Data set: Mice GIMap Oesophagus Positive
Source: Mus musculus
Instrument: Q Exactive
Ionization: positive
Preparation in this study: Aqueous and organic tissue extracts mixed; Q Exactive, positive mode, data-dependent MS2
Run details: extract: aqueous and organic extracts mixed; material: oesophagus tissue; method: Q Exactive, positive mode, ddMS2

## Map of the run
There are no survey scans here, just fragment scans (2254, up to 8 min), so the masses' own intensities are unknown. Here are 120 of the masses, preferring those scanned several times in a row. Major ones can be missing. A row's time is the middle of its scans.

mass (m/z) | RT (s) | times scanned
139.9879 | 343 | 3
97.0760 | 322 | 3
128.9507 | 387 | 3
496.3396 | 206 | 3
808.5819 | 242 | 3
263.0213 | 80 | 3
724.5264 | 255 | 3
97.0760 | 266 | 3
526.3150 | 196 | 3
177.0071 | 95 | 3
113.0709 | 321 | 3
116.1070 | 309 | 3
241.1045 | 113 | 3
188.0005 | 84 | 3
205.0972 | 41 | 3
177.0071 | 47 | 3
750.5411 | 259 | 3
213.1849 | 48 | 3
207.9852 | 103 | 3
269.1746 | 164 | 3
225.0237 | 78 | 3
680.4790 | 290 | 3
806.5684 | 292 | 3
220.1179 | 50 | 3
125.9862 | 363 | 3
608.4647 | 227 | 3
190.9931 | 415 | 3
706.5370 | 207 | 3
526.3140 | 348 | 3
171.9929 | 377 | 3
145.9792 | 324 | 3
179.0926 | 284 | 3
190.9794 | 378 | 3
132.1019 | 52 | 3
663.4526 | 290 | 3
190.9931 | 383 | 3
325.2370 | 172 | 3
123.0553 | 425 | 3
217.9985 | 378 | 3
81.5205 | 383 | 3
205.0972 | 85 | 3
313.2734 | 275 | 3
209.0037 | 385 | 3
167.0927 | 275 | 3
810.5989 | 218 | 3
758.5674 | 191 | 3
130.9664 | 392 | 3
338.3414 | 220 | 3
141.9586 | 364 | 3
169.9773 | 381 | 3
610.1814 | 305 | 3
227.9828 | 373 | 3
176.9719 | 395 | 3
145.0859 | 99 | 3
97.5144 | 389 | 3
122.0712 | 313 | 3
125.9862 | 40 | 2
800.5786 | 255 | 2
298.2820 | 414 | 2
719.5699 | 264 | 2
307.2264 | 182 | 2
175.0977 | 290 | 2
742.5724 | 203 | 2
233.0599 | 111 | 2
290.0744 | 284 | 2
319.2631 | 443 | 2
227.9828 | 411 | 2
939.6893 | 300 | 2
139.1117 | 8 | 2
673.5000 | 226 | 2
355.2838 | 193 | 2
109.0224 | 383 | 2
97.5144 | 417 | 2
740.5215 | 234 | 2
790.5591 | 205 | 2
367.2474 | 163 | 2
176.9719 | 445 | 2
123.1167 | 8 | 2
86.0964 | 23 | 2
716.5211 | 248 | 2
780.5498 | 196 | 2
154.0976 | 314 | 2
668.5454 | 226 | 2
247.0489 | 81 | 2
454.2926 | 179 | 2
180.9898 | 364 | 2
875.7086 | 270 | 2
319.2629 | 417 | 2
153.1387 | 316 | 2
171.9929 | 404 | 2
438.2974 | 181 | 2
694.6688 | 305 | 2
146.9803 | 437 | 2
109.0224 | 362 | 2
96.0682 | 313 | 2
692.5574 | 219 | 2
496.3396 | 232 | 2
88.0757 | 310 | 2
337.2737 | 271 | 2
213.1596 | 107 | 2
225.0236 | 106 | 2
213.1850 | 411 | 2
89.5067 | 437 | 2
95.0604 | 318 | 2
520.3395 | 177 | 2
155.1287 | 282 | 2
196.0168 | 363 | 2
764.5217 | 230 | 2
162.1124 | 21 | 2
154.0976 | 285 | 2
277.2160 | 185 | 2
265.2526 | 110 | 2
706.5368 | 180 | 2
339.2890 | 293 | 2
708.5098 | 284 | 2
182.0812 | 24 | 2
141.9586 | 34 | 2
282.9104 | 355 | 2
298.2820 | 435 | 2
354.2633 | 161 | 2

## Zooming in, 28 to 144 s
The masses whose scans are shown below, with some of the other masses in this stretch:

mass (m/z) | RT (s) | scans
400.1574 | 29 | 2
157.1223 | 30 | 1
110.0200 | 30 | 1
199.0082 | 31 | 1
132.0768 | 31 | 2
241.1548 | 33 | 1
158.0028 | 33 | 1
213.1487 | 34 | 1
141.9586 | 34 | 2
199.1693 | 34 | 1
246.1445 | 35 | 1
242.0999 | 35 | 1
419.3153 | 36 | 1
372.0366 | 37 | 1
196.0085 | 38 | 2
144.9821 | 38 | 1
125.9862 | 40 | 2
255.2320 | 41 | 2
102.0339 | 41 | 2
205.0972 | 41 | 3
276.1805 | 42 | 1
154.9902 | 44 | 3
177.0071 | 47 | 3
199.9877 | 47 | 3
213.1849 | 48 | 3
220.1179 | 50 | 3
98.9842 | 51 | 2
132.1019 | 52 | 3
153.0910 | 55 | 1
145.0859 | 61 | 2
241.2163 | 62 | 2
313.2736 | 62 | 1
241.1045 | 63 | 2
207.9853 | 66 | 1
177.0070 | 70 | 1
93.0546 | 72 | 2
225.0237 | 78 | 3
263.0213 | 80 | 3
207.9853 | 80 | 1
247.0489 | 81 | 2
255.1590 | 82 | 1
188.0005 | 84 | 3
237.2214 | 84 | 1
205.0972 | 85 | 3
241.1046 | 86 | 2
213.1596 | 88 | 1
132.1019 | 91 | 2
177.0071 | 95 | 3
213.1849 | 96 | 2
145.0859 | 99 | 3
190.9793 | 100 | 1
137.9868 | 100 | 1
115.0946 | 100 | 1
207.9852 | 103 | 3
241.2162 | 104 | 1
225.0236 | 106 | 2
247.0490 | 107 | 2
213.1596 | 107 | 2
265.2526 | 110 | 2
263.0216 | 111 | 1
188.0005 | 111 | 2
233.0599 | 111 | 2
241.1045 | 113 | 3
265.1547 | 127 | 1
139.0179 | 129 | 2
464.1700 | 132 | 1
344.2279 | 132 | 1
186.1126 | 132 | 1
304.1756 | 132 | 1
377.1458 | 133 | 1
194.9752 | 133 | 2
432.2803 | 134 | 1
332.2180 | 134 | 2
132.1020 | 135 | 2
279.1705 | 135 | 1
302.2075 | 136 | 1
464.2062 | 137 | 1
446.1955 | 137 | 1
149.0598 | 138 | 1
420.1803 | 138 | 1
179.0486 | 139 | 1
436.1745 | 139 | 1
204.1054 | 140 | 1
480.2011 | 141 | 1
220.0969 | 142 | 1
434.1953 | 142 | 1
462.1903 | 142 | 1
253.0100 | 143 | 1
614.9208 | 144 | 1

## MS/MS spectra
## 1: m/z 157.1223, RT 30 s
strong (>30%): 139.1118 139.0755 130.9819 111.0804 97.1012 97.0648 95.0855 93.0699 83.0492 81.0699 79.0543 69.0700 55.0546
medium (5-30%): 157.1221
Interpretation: Ion C9H17O2+, likely [M+H]+ of C9H16O2; structure open. Confidence 0.93.
Annotated peaks: 55.0546 C4H7+; 69.0700 C5H9+ (loss of C4H8O2); 79.0543 C6H7+; 81.0699 C6H9+ (loss of C3H8O2); 83.0492 C5H7O+ (loss of C4H10O); 93.0699 C7H9+; 95.0855 C7H11+ (loss of C2H6O2); 97.0648 C6H9O+ (loss of C3H8O); 97.1012 C7H13+ (loss of C2H4O2); 111.0804 C7H11O+ (loss of C2H6O); 139.1118 C9H15O+ (loss of H2O); 157.1221 C9H17O2+ (precursor)

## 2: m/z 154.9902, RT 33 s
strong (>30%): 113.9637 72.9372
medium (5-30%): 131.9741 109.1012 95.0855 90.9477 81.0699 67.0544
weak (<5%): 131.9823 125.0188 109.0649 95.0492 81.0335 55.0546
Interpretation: Probably not a sample metabolite as such: iron adduct ion, FeC4H7N2O+. Confidence 0.91.

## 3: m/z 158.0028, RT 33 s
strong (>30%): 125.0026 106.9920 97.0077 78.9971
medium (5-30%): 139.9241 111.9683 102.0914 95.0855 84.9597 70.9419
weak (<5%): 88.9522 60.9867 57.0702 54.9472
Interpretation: Not annotated.

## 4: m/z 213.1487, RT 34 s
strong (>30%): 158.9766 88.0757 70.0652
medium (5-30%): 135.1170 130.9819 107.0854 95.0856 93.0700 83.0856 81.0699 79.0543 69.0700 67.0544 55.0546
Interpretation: Low-mass fragments fit 135.1170 C10H15+, 107.0854 C8H11+, 95.0856 C7H11+, 93.0700 C7H9+, 83.0856 C6H11+, 81.0699 C6H9+, 79.0543 C6H7+, 69.0700 C5H9+, 67.0544 C5H7+, 55.0546 C4H7+.

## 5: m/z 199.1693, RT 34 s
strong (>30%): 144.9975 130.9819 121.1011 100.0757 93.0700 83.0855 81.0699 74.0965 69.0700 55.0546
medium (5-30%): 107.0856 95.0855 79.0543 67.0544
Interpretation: Composition C12H23O2+; not identified further. Confidence 0.99.
Annotated peaks: 55.0546 C4H7+; 67.0544 C5H7+; 69.0700 C5H9+; 79.0543 C6H7+; 81.0699 C6H9+; 83.0855 C6H11+; 93.0700 C7H9+; 95.0855 C7H11+; 107.0856 C8H11+; 121.1011 C9H13+

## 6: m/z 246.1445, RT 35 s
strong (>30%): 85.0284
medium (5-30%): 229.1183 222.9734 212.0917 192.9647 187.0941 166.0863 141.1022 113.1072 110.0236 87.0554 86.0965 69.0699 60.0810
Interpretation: Ion C10H20N3O4+, likely [M+H]+ of C10H19N3O4; structure open. This scan alone may not settle the call. Confidence 0.90.
Annotated peaks: 60.0810 C3H10N+; 69.0699 C5H9+; 85.0284 C4H5O2+; 86.0965 C5H12N+; 87.0554 C3H7N2O+; 110.0236 C5H4NO2+; 113.1072 C6H13N2+; 141.1022 C7H13N2O+; 166.0863 C9H12NO2+; 229.1183 C10H17N2O4+ (loss of NH3)

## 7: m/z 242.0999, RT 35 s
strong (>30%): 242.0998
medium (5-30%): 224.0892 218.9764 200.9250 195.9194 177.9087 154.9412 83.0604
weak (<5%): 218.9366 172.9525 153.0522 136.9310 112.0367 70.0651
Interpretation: Composition C9H17NNaO5+; not identified further. This scan alone may not settle the call.

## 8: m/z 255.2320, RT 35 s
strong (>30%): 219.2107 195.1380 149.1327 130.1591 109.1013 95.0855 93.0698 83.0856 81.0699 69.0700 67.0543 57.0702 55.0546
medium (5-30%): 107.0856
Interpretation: Composition C16H31O2+; not identified further. Confidence 1.00.
Annotated peaks: 55.0546 C4H7+; 57.0702 C4H9+; 67.0543 C5H7+; 69.0700 C5H9+; 81.0699 C6H9+; 83.0856 C6H11+; 93.0698 C7H9+; 95.0855 C7H11+; 107.0856 C8H11+; 109.1013 C8H13+; 219.2107 C16H27+ (loss of 2 H2O)

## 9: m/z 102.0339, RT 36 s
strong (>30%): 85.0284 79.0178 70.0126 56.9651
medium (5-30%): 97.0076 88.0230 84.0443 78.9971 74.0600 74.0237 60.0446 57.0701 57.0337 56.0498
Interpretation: Not annotated.

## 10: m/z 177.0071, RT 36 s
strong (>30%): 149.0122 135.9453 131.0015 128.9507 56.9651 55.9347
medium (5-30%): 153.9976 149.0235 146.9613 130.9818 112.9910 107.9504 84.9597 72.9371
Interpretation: Likely inorganic or metal-containing ion. Confidence 0.80.

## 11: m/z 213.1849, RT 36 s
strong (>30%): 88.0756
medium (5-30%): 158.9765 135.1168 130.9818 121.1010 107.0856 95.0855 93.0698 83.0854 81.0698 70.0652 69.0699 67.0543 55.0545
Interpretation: Low-mass fragments fit 95.0855 C7H11+, 83.0854 C6H11+, 81.0698 C6H9+, 69.0699 C5H9+, 67.0543 C5H7+, 55.0545 C4H7+.

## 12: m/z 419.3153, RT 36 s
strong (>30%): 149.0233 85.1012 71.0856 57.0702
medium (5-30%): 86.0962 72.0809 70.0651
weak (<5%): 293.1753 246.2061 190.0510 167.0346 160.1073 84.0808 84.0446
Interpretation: Low-mass fragments fit 86.0962 C5H12N+, 85.1012 C6H13+, 72.0809 C4H10N+, 71.0856 C5H11+, 70.0651 C4H8N+, 57.0702 C4H9+. Often a marker: 86.0962 (leucine or isoleucine immonium); isomers are possible.

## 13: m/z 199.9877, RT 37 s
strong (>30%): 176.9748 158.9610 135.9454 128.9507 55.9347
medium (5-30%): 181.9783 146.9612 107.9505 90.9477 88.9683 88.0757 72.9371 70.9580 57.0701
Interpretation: Likely inorganic or metal-containing ion. Confidence 0.80.

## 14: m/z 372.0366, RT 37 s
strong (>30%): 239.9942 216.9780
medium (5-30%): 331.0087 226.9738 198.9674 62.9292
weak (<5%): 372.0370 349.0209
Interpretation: Neutral losses: C5H8O4 to 239.9942. Formula candidates: C12H15NNaO9S+, score 0.16.

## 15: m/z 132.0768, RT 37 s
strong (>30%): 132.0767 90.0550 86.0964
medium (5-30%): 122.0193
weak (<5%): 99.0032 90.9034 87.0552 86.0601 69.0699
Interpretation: Composition C4H10N3O2+; not identified further. Much of the strong signal is not assigned to this ion.

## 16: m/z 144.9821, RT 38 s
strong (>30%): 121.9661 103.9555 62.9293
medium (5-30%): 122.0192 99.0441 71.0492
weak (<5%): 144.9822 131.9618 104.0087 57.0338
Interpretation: Likely inorganic or metal-containing ion. This scan alone may not settle the call. Confidence 0.78.

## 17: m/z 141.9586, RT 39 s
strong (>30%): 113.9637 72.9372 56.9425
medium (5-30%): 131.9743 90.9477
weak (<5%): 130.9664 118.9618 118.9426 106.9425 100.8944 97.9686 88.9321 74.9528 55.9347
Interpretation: Likely inorganic or metal-containing ion. Confidence 0.80.

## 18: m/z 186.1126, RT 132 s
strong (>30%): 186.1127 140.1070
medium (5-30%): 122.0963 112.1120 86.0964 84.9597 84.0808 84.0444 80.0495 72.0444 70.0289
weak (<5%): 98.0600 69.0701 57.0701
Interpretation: Composition C9H16NO3+; not identified further. Confidence 1.00. Likely class: Carboxylic acids and derivatives.
Annotated peaks: 57.0701 C4H9+; 69.0701 C5H9+; 70.0289 C3H4NO+; 72.0444 C3H6NO+; 80.0495 C5H6N+; 84.0444 C4H6NO+; 84.0808 C5H10N+; 86.0964 C5H12N+; 98.0600 C5H8NO+ (loss of C4H8O2); 112.1120 C7H14N+ (loss of C2H2O3); 122.0963 C8H12N+ (loss of CH2O2 + H2O); 140.1070 C8H14NO+ (loss of CH2O2); 186.1127 C9H16NO3+ (precursor)

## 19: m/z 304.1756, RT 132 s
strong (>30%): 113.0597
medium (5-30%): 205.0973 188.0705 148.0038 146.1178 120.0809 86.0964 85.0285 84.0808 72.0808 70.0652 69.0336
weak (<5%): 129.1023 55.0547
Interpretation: Composition C14H26NO6+; not identified further. Confidence 0.97.
Annotated peaks: 55.0547 C4H7+; 69.0336 C4H5O+; 85.0285 C4H5O2+; 113.0597 C6H9O2+; 188.0705 C11H10NO2+

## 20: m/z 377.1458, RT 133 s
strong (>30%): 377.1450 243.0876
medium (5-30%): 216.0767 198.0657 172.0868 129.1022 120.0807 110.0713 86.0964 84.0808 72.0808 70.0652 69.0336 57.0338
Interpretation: Level 3: C17H20N4O6 | [M+H]+ | Riboflavin or isomer | Cc1cc2nc3c(O)nc(=O)nc-3n(CC(O)C(O)C(O)CO)c2cc1C.
Annotated peaks: 57.0338 C3H5O+; 69.0336 C4H5O+; 172.0868 C10H10N3+; 198.0657 C11H8N3O+; 216.0767 C11H10N3O2+; 243.0876 C12H11N4O2+; 377.1450 C17H21N4O6+ (precursor)

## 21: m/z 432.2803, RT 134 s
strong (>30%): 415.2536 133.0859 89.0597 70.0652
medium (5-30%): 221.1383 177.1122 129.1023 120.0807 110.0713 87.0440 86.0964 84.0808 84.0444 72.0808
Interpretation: Composition C18H42NO10+; not identified further. Confidence 1.00.
Annotated peaks: 87.0440 C4H7O2+; 89.0597 C4H9O2+; 133.0859 C6H13O3+; 177.1122 C8H17O4+; 221.1383 C10H21O5+; 415.2536 C18H39O10+ (loss of NH3)

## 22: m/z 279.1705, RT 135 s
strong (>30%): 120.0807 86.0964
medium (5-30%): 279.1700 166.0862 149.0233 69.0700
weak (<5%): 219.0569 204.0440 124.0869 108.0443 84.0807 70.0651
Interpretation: Ion C15H23N2O3+, likely [M+H]+ of C15H22N2O3; structure open. Confidence 0.98. Likely class: Carboxylic acids and derivatives.
Annotated peaks: 69.0700 C5H9+; 86.0964 C5H12N+; 120.0807 C8H10N+; 149.0233 C8H5O3+; 166.0862 C9H12NO2+; 279.1700 C15H23N2O3+ (precursor)
Chance of each structure for C15H22N2O3 [M+H]+: H-Ile-Phe, CCC(C)C(N)C(=O)NC(Cc1ccccc1)C(=O)O (0.17); H-Leu-Phe-OH, CC(C)CC(N)C(=O)NC(Cc1ccccc1)C(=O)O (0.06); something else (0.77)

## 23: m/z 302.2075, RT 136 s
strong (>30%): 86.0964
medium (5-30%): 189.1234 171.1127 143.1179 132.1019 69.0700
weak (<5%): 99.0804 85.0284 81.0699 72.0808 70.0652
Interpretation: Ion C14H28N3O4+, likely [M+H]+ of C14H27N3O4; structure open. Confidence 0.99.
Annotated peaks: 69.0700 C5H9+; 86.0964 C5H12N+; 132.1019 C6H14NO2+; 143.1179 C7H15N2O+; 171.1127 C8H15N2O2+; 189.1234 C8H17N2O3+

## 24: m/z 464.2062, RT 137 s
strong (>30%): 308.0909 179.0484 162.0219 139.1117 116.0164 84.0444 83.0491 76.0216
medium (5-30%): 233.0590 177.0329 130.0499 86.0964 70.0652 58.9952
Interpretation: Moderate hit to 4-hydroxynonenal glutathione, CCCCCC(O)C(CC=O)SCC(NC(=O)CCC(N)C(=O)O)C(=O)NCC(=O)O; C19H33N3O8S as [M+H]+. The formula is firmer than the structure.
Annotated peaks: 76.0216 C2H6NS+; 83.0491 C5H7O+; 84.0444 C4H6NO+; 86.0964 C5H12N+; 116.0164 C4H6NOS+; 130.0499 C5H8NO3+; 139.1117 C9H15O+; 162.0219 C5H8NO3S+; 308.0909 C10H18N3O6S+

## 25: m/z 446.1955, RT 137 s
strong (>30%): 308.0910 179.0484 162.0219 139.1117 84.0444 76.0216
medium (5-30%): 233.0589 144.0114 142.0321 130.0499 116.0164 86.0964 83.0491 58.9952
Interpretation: Comes out with scan 24, and the two masses fit one molecule, C19H33N3O8S, as [M+H]+ there and [M+H-H2O]+ here. The ion is then C19H32N3O7S+.
Annotated peaks: 58.9952 C2H3S+; 76.0216 C2H6NS+; 83.0491 C5H7O+; 84.0444 C4H6NO+; 116.0164 C4H6NOS+; 130.0499 C5H8NO3+; 139.1117 C9H15O+; 142.0321 C6H8NOS+; 144.0114 C5H6NO2S+; 162.0219 C5H8NO3S+; 308.0910 C10H18N3O6S+

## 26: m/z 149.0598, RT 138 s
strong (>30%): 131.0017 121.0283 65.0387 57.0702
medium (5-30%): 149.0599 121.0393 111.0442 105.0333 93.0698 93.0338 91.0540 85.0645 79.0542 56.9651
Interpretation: Composition C9H9O2+; not identified further. Confidence 1.00.
Annotated peaks: 65.0387 C5H5+ (loss of C4H4O2); 79.0542 C6H7+ (loss of C3H2O2); 91.0540 C7H7+ (loss of C2H2O2); 93.0338 C6H5O+ (loss of C3H4O); 93.0698 C7H9+ (loss of C2O2); 105.0333 C7H5O+ (loss of C2H4O); 111.0442 C6H7O2+ (loss of C3H2); 121.0283 C7H5O2+ (loss of C2H4); 149.0599 C9H9O2+ (precursor)
Chance of each structure for C9H10O3 [M+H-H2O]+: Ethyl salicylate, CCOC(=O)c1ccccc1O (0.36); 2-Ethoxybenzoic acid, CCOc1ccccc1C(=O)O (0.03); something else (0.61)

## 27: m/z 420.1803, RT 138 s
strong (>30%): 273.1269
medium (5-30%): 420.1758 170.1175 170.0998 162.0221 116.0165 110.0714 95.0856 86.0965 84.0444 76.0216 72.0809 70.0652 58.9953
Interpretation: Low-mass fragments fit 170.1175 C9H16NO2+, 110.0714 C5H8N3+, 95.0856 C7H11+, 86.0965 C5H12N+, 84.0444 C4H6NO+, 72.0809 C4H10N+, 70.0652 C4H8N+. Often a marker: 84.0444 (glutamate or glutamine fragment), 70.0652 (proline immonium); isomers are possible. Formula candidates: C17H30N3O7S+, score 0.43.

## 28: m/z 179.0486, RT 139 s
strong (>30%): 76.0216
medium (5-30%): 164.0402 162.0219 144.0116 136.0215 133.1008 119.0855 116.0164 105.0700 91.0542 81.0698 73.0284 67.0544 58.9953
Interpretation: [M+H]+ of C5H10N2O3S; probably Cys-gly, NC(CS)C(=O)NCC(=O)O or a near isomer. Confidence 0.81.
Annotated peaks: 58.9953 C2H3S+; 67.0544 C5H7+; 73.0284 C3H5O2+; 76.0216 C2H6NS+; 116.0164 C4H6NOS+ (loss of CH5NO2); 144.0116 C5H6NO2S+ (loss of H2O + NH3); 162.0219 C5H8NO3S+ (loss of NH3)

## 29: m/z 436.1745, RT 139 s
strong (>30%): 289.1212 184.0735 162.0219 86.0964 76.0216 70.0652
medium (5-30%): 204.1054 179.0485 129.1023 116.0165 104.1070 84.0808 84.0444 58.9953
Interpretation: Formula candidates: C17H30N3O8S+, score 0.61. The first would be C17H29N3O8S as [M+H]+. If C17H30N3O8S+: assigned product ions: 289.1212 C12H21N2O4S+, 204.1054 C9H18NO2S+, 162.0219 C5H8NO3S+, 129.1023 C6H13N2O+, 116.0165 C4H6NOS+, 104.1070 C5H14NO+, 86.0964 C5H12N+, 84.0808 C5H10N+, 84.0444 C4H6NO+, 76.0216 C2H6NS+, 70.0652 C4H8N+, 58.9953 C2H3S+.

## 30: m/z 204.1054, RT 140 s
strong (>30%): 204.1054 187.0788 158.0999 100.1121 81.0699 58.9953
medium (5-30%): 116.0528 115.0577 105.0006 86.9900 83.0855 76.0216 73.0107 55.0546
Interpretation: Composition C9H18NO2S+; not identified further. Confidence 1.00. Likely class: Carboxylic acids and derivatives.
Annotated peaks: 55.0546 C4H7+; 58.9953 C2H3S+; 73.0107 C3H5S+; 76.0216 C2H6NS+; 81.0699 C6H9+; 83.0855 C6H11+; 86.9900 C3H3OS+; 100.1121 C6H14N+; 105.0006 C3H5O2S+ (loss of C6H13N); 115.0577 C6H11S+ (loss of C3H7NO2); 116.0528 C5H10NS+ (loss of C4H8O2); 158.0999 C8H16NS+ (loss of CH2O2); 187.0788 C9H15O2S+ (loss of NH3); 204.1054 C9H18NO2S+ (precursor)

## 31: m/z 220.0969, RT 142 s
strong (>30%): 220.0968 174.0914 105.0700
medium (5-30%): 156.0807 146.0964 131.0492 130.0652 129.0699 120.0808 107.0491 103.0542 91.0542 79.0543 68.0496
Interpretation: Composition C12H14NO3+; not identified further. Confidence 0.99.
Annotated peaks: 68.0496 C4H6N+; 79.0543 C6H7+; 91.0542 C7H7+; 103.0542 C8H7+; 105.0700 C8H9+; 107.0491 C7H7O+; 120.0808 C8H10N+; 129.0699 C10H9+ (loss of C2H5NO3); 130.0652 C9H8N+ (loss of C3H6O3); 131.0492 C9H7O+ (loss of C3H7NO2); 146.0964 C10H12N+ (loss of C2H2O3); 156.0807 C11H10N+ (loss of CH2O2 + H2O); 174.0914 C11H12NO+ (loss of CH2O2); 220.0968 C12H14NO3+ (precursor)

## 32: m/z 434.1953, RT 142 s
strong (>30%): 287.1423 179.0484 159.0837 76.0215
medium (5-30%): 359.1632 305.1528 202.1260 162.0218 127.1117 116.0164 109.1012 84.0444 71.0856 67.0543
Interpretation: Ion C18H32N3O7S+, likely [M+H]+ of C18H31N3O7S; structure open. Confidence 0.97.
Annotated peaks: 67.0543 C5H7+; 71.0856 C5H11+; 76.0215 C2H6NS+; 84.0444 C4H6NO+; 109.1012 C8H13+; 116.0164 C4H6NOS+; 127.1117 C8H15O+; 159.0837 C8H15OS+; 162.0218 C5H8NO3S+; 202.1260 C10H20NOS+; 287.1423 C13H23N2O3S+; 305.1528 C13H25N2O4S+; 359.1632 C16H27N2O5S+ (loss of C2H5NO2)
Chance of each structure for C18H31N3O7S [M+H]+: CCCCCC(=O)CCSCC(NC(=O)CCC(N)C(=O)O)C(=O)NCC(=O)O (in silico) (0.21); something else (0.79)

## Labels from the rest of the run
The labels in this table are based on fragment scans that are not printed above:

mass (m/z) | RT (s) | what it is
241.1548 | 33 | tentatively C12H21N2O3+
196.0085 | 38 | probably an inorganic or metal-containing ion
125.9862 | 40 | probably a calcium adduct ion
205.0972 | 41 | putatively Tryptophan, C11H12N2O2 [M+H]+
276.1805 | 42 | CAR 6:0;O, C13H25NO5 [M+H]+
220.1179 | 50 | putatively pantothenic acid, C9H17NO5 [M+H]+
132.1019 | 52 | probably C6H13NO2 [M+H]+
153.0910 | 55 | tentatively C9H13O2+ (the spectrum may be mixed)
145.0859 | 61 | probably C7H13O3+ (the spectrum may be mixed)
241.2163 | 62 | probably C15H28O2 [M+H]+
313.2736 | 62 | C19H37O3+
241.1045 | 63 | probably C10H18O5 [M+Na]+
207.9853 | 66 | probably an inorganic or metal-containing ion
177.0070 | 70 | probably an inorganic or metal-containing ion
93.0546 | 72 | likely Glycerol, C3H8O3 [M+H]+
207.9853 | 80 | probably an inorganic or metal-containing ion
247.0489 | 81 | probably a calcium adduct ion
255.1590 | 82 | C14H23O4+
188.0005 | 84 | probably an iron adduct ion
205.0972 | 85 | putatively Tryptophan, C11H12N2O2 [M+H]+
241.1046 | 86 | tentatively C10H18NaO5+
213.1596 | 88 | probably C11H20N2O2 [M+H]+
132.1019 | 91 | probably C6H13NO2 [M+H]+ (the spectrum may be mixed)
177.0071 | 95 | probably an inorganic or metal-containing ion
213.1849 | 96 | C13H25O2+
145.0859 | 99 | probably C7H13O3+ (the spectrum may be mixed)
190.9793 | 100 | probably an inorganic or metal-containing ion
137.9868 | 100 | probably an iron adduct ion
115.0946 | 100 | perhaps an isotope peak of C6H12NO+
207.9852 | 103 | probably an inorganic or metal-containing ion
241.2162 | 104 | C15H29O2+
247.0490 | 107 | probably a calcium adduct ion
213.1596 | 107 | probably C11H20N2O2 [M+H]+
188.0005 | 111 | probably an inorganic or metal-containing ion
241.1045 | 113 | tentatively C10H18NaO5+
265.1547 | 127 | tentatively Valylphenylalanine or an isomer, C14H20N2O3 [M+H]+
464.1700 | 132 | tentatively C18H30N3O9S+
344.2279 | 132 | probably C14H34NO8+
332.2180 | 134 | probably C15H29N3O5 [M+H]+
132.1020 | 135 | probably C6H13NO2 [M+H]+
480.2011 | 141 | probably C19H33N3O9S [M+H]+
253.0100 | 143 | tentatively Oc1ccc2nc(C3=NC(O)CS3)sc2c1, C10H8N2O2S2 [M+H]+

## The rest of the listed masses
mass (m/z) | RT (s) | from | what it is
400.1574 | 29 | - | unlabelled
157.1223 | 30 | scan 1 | probably C9H16O2 [M+H]+
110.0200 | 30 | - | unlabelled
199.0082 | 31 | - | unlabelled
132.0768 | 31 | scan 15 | probably C4H10N3O2+ (the spectrum may be mixed)
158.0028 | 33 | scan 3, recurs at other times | unlabelled (perhaps background, or a peak's tail)
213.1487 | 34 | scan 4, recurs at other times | unlabelled (perhaps background, or a peak's tail)
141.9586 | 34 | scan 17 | probably an inorganic or metal-containing ion
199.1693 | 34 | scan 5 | C12H23O2+
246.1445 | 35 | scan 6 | probably C10H19N3O4 [M+H]+
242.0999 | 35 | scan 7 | probably C9H17NNaO5+
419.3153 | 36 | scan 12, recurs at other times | unlabelled (perhaps background, or a peak's tail)
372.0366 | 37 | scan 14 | unlabelled
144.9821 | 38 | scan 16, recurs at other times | probably an inorganic or metal-containing ion (perhaps background, or a peak's tail)
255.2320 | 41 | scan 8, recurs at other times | C16H31O2+ (perhaps background, or a peak's tail)
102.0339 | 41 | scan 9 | unlabelled
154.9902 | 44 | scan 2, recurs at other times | probably an iron adduct ion (perhaps background, or a peak's tail)
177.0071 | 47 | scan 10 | probably an inorganic or metal-containing ion
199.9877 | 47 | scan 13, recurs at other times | probably an inorganic or metal-containing ion (perhaps background, or a peak's tail)
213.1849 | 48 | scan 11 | unlabelled
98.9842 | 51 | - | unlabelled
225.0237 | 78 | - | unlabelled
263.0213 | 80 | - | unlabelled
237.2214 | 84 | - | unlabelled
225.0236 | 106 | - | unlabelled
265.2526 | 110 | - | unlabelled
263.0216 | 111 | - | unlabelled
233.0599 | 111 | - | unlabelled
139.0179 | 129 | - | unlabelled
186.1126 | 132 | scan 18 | C9H16NO3+
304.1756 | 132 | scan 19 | C14H26NO6+
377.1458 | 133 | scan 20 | tentatively Riboflavin or an isomer, C17H20N4O6 [M+H]+
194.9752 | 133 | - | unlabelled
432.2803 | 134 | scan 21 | C18H42NO10+
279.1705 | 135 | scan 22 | probably C15H22N2O3 [M+H]+
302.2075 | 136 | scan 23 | probably C14H27N3O4 [M+H]+
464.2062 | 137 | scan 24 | tentatively 4-hydroxynonenal glutathione or an isomer, C19H33N3O8S [M+H]+
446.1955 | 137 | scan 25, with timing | probably [M+H-H2O]+ of the molecule that gives 464.2062 (tentatively 4-hydroxynonenal glutathione or an isomer)
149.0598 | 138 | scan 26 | C9H9O2+
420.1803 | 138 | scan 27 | unlabelled
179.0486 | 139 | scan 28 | likely Cys-gly or an isomer, C5H10N2O3S [M+H]+
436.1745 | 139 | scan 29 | unlabelled
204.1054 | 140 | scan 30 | C9H18NO2S+
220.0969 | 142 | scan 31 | C12H14NO3+
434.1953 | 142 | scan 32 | probably C18H31N3O7S [M+H]+
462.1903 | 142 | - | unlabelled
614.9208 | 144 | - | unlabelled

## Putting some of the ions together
- At 137 s, 2 masses probably come from one molecule, tentatively 4-hydroxynonenal glutathione or an isomer (C19H33N3O8S): 464.2062 [M+H]+ and 446.1955 [M+H-H2O]+.